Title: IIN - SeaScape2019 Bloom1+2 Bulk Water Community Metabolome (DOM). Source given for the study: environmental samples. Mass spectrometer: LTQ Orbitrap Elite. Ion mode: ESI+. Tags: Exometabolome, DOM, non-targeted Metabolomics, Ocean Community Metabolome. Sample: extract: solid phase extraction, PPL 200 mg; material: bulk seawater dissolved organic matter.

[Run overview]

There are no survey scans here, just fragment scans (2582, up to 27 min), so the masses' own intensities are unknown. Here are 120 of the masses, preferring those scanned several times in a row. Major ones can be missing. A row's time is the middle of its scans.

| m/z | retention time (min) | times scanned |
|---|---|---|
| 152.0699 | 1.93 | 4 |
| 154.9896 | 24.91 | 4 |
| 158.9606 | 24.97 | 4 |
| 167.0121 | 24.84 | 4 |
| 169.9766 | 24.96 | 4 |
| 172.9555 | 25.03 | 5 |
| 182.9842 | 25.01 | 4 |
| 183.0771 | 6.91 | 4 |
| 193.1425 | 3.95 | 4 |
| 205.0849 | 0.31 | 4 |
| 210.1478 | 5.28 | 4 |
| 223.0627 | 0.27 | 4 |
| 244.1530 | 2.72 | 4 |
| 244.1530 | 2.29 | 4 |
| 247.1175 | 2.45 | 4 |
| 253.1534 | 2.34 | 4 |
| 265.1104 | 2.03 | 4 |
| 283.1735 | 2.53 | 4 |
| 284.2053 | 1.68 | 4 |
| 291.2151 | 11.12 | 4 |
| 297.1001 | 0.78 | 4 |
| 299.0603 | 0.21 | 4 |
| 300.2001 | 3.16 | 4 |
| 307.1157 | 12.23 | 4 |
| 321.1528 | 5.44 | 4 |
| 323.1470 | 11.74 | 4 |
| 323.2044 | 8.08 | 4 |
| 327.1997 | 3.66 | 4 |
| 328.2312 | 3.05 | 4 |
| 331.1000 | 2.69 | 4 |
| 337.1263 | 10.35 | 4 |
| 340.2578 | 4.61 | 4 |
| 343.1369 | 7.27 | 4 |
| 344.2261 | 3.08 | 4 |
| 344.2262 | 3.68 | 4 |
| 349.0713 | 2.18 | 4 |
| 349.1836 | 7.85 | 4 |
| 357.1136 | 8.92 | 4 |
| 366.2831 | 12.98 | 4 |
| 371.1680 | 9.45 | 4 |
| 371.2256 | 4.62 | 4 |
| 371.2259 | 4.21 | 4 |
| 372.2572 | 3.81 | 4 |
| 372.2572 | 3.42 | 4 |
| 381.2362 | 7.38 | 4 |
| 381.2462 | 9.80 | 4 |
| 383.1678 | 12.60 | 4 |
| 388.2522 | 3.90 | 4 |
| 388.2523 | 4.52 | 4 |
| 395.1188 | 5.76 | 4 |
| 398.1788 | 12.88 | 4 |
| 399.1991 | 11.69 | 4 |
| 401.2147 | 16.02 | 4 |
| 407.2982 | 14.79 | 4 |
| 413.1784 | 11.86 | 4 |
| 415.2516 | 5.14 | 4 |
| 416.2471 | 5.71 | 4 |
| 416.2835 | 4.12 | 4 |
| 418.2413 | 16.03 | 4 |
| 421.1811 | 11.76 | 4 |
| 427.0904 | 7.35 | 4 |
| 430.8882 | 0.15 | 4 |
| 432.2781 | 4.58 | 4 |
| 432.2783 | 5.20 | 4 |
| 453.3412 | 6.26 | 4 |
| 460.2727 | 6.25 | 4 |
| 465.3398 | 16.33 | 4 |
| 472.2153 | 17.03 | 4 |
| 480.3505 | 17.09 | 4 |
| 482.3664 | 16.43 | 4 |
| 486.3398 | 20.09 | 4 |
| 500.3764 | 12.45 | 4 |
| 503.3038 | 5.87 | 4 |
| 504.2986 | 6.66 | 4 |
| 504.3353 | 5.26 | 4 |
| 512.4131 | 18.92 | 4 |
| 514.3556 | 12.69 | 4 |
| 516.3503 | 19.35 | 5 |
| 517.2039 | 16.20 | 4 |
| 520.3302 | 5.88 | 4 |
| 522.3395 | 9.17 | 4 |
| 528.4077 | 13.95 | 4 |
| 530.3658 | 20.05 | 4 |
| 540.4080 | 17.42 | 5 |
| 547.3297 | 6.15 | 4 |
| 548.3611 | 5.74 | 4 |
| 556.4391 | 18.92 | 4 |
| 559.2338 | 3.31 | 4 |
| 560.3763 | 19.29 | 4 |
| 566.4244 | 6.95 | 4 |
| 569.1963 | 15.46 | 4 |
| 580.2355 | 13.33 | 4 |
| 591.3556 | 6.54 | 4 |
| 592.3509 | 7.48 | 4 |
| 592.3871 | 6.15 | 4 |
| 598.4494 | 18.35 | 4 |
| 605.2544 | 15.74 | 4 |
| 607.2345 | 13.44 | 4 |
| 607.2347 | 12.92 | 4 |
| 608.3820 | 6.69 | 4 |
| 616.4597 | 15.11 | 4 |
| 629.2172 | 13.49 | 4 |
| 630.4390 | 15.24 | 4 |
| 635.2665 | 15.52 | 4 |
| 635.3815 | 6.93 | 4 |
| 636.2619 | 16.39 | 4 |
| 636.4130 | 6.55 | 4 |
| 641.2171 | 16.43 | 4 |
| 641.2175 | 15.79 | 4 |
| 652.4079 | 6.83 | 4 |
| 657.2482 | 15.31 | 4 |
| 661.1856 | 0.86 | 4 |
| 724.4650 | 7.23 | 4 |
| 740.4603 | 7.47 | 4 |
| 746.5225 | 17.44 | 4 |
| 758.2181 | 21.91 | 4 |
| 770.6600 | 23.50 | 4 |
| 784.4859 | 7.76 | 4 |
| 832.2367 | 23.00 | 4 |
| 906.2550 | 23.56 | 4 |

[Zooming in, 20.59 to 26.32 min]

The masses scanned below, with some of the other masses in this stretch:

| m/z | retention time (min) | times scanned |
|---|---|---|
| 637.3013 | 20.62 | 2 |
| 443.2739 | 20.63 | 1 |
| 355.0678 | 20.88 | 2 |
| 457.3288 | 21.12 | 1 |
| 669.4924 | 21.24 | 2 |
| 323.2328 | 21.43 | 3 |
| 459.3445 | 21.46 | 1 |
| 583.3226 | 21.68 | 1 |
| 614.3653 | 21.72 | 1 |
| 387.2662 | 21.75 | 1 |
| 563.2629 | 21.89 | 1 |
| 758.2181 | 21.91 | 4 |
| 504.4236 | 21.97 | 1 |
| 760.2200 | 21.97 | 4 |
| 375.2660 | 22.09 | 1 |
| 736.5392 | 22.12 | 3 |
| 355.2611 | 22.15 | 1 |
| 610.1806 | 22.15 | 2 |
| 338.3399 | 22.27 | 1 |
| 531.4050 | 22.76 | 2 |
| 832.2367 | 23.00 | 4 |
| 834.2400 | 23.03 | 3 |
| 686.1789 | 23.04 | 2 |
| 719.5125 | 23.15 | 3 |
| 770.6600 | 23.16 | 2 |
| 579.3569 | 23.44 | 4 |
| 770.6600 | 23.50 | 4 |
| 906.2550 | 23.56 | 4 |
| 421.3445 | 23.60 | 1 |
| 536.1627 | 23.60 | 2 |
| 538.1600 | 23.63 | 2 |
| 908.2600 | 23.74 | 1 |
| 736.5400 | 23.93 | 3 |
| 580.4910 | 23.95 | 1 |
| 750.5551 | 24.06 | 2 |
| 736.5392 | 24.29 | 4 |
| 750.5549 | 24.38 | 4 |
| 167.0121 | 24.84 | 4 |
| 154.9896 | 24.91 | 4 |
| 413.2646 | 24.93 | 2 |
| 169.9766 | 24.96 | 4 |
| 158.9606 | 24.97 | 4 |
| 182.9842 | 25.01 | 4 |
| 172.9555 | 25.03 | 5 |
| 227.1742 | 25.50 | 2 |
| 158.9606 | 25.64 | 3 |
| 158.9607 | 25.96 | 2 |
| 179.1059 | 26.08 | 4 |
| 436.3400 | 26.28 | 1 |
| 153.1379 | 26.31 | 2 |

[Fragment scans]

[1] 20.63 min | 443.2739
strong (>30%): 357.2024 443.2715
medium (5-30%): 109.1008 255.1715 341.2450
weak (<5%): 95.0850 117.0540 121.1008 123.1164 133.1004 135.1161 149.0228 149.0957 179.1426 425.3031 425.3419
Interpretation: Tentative formulas, best first: C20H44O8P+ 0.12. Low-mass fragments fit 109.1008 C8H13+.

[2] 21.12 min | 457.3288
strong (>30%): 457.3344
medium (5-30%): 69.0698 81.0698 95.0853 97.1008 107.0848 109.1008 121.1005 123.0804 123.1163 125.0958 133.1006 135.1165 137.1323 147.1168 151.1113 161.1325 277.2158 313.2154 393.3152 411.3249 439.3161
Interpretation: Precursor loses CH2O2 to 411.3249, CH2O2 + H2O to 393.3152. Low-mass fragments fit 161.1325 C12H17+, 151.1113 C10H15O+, 147.1168 C11H15+, 137.1323 C10H17+, 135.1165 C10H15+, 133.1006 C10H13+, 125.0958 C8H13O+, 123.1163 C9H15+, 123.0804 C8H11O+, 121.1005 C9H13+, 109.1008 C8H13+, 107.0848 C8H11+, 97.1008 C7H13+, 95.0853 C7H11+, 81.0698 C6H9+, 69.0698 C5H9+.

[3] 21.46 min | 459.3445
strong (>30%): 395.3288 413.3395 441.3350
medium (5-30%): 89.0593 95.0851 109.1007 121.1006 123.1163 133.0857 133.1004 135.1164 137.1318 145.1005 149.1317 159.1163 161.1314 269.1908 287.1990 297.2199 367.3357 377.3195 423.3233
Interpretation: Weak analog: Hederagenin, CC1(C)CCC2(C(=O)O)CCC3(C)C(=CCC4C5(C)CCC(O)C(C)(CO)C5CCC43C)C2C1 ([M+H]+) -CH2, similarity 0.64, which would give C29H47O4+. Precursor loses H2O to 441.3350, 2 H2O to 423.3233, CH2O2 to 413.3395, CH2O2 + H2O to 395.3288. Low-mass fragments fit 161.1314 C12H17+, 159.1163 C12H15+, 149.1317 C11H17+, 145.1005 C11H13+, 137.1318 C10H17+, 135.1164 C10H15+, 133.1004 C10H13+, 133.0857 C6H13O3+, 123.1163 C9H15+, 121.1006 C9H13+, 109.1007 C8H13+, 95.0851 C7H11+, 89.0593 C4H9O2+. Possible markers: 89.0593 (polyethylene glycol unit).

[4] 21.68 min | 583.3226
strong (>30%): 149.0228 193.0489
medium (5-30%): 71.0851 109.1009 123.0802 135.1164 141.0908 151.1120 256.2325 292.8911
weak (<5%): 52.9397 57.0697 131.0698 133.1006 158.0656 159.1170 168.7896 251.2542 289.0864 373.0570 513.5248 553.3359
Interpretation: Ion C34H47O8+, likely [M+H]+ of C34H46O8; structure open. Confidence 0.83.
Candidates for C34H46O8 [M+H]+, with the chance of each: CCCCC(CC)COC(=O)c1ccccc1C(=O)OCCOC(=O)c1ccccc1C(=O)OCC(CC)CCCC: 0.20; other: 0.80
Fragment ions: 57.0697 = C4H9+; 71.0851 = C5H11+; 109.1009 = C8H13+; 123.0802 = C8H11O+; 131.0698 = C6H11O3+; 133.1006 = C10H13+; 135.1164 = C10H15+; 141.0908 = C8H13O2+; 149.0228 = C8H5O3+; 151.1120 = C10H15O+; 159.1170 = C12H15+; 193.0489 = C10H9O4+

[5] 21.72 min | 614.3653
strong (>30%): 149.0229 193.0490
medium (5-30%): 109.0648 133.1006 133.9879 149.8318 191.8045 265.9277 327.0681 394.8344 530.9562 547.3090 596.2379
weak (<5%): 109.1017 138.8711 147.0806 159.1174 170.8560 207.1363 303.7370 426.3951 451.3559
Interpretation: Low-mass fragments fit 133.1006 C10H13+, 109.0648 C7H9O+.

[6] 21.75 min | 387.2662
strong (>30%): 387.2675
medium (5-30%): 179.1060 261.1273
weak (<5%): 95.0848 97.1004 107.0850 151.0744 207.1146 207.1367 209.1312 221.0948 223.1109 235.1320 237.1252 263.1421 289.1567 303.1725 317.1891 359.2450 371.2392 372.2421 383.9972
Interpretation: Low-mass fragments fit 107.0850 C8H11+, 97.1004 C7H13+, 95.0848 C7H11+.

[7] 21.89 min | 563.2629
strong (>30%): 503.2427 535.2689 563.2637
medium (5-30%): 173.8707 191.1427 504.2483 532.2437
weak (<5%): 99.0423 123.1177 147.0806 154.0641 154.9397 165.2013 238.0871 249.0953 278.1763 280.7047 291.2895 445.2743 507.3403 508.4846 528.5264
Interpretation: Precursor loses CO to 535.2689, C2H4O2 to 503.2427.

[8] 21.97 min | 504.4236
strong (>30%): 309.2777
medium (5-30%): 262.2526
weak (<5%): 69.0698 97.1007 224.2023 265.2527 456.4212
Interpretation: Tentative formulas, best first: C28H58NO6+ 0.13.

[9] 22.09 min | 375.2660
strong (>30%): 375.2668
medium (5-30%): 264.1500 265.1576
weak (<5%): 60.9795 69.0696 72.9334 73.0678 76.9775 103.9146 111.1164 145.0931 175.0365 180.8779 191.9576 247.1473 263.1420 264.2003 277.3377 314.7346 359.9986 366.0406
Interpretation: Tentative formulas, best first: C27H35O+ 0.39. Low-mass fragments fit 111.1164 C8H15+, 69.0696 C5H9+.

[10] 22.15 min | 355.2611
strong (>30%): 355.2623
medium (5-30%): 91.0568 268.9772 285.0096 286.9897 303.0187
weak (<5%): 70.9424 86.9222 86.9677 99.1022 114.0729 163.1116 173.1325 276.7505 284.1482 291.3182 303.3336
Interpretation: Low-mass fragments fit 173.1325 C13H17+, 163.1116 C11H15O+.

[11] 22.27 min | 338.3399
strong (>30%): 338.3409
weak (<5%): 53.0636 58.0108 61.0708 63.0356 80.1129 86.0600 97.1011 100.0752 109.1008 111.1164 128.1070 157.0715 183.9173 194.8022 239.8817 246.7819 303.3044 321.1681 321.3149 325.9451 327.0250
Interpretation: Tentatively the lipid FA 22:1 amide (C22H43NO, [M+H]+). Confidence 0.65.
Fragment ions: 86.0600 = C4H8NO+; 97.1011 = C7H13+; 100.0752 = C5H10NO+; 109.1008 = C8H13+; 111.1164 = C8H15+; 128.1070 = C7H14NO+; 303.3044 = C22H39+ (H2O + NH3 lost); 321.3149 = C22H41O+ (NH3 lost); 338.3409 = precursor

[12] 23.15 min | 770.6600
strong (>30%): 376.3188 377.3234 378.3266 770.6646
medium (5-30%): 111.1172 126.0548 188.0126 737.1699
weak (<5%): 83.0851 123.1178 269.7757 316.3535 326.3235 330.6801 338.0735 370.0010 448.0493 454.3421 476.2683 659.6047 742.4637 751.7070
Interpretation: Low-mass fragments fit 126.0548 C6H8NO2+, 83.0851 C6H11+.

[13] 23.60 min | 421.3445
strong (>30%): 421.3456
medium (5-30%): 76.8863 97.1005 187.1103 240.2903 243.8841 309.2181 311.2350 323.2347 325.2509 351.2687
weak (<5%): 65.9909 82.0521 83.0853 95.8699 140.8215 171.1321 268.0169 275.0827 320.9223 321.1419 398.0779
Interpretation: Ion formula probably C30H45O+.

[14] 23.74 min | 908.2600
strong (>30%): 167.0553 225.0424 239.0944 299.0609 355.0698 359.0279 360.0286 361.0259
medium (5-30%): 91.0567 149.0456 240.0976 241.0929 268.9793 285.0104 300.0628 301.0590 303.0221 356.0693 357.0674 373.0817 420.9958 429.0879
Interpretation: Likely siloxane background ion. Confidence 0.95.

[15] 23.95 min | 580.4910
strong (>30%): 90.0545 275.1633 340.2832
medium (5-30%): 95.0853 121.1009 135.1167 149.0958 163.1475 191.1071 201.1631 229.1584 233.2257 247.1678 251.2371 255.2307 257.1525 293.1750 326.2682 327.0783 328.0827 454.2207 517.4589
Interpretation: Ion formula probably C35H66NO5+. Confidence 0.67.
Fragment ions: 90.0545 = C3H8NO2+; 95.0853 = C7H11+; 121.1009 = C9H13+; 135.1167 = C10H15+; 149.0958 = C10H13O+; 163.1475 = C12H19+; 201.1631 = C15H21+; 229.1584 = C16H21O+; 233.2257 = C17H29+; 247.1678 = C16H23O2+; 251.2371 = C17H31O+; 255.2307 = C16H31O2+; 257.1525 = C17H21O2+; 275.1633 = C17H23O3+; 326.2682 = C19H36NO3+; 340.2832 = C20H38NO3+; 517.4589 = C34H61O3+ (CH5NO2 lost)

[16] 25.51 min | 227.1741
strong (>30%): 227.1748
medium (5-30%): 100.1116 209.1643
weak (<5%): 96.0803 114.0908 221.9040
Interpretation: Tentatively 1,8-diazacyclotetradecane-2,7-dione, O=C1CCCCC(=O)NCCCCCCN1 (C12H22N2O2, [M+H]+). Confidence 0.61.
Candidates for C12H22N2O2 [M+H]+, with the chance of each: 1,8-diazacyclotetradecane-2,7-dione, O=C1CCCCC(=O)NCCCCCCN1: 0.61; other: 0.39
Fragment ions: 96.0803 = C6H10N+; 100.1116 = C6H14N+; 114.0908 = C6H12NO+; 209.1643 = C12H21N2O+ (H2O lost); 227.1748 = precursor

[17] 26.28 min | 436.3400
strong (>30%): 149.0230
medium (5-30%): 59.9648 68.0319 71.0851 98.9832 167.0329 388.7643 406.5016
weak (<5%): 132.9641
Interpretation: Ion C26H46NO4+, likely [M+NH4]+ of C26H42O4; structure open. Confidence 0.91.
Candidates for C26H42O4 [M+NH4]+, with the chance of each: Dinonyl phthalate, CCCCCCCCCOC(=O)c1ccccc1C(=O)OCCCCCCCCC: 0.11; Octyl decyl phthalate, CCCCCCCCCCOC(=O)c1ccccc1C(=O)OCCCCCCCC: 0.05; 1-O-heptyl 2-O-undecyl benzene-1,2-dicarboxylate, CCCCCCCCCCCOC(=O)c1ccccc1C(=O)OCCCCCCC: 0.04; bis(2-ethylheptyl) benzene-1,2-dicarboxylate, CCCCCC(CC)COC(=O)c1ccccc1C(=O)OCC(CC)CCCCC: 0.03; other: 0.77
Fragment ions: 71.0851 = C5H11+; 149.0230 = C8H5O3+; 167.0329 = C8H7O4+

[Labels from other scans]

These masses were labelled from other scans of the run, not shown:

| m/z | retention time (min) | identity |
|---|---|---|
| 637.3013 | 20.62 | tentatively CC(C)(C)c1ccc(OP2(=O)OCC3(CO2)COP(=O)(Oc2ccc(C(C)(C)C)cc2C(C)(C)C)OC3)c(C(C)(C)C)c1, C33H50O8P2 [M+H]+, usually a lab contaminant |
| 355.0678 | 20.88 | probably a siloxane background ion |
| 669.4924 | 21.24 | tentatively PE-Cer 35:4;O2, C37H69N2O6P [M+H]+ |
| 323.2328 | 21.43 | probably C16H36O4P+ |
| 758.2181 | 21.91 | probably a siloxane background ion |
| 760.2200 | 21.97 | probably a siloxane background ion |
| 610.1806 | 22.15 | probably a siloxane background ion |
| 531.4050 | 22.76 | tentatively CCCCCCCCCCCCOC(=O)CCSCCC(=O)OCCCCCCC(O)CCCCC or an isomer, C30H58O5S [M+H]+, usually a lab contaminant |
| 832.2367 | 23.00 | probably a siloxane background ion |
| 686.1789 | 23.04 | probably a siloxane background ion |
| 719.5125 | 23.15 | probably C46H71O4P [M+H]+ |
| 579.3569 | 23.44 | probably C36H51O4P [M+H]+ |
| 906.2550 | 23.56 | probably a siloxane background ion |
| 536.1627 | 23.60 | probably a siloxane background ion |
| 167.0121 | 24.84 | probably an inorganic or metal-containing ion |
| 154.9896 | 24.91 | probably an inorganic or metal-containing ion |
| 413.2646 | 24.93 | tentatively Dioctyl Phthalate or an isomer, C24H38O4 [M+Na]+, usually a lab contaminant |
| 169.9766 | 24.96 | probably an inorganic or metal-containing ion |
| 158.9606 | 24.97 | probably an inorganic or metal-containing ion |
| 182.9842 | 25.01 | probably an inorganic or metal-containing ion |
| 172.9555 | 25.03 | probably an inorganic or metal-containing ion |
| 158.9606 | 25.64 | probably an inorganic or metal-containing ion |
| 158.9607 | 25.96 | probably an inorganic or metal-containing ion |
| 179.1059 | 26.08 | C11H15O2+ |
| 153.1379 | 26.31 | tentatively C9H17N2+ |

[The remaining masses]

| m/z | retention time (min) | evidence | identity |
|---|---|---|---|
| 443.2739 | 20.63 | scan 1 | not assigned |
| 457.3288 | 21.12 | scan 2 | not assigned |
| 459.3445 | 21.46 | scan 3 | not assigned |
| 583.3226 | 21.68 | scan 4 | probably C34H46O8 [M+H]+ |
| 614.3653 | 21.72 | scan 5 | not assigned |
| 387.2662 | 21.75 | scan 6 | not assigned |
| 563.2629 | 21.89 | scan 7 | not assigned |
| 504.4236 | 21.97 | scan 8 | not assigned |
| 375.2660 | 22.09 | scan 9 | not assigned |
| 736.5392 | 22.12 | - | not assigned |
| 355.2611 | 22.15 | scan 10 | not assigned |
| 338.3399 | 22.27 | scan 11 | tentatively FA 22:1 amide, C22H43NO [M+H]+, usually a lab contaminant |
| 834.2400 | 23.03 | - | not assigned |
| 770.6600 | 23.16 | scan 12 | not assigned |
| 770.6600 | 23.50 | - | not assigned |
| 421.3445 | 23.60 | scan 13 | tentatively C30H45O+ |
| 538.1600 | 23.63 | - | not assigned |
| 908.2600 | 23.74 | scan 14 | probably a siloxane background ion |
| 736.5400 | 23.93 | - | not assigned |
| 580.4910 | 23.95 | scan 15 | tentatively C35H66NO5+ |
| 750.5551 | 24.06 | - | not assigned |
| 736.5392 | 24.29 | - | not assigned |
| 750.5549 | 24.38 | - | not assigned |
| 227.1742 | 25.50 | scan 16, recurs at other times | tentatively 1,8-diazacyclotetradecane-2,7-dione, C12H22N2O2 [M+H]+, usually a lab contaminant (perhaps background, or a peak's tail) |
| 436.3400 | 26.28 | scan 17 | probably C26H42O4 [M+NH4]+ |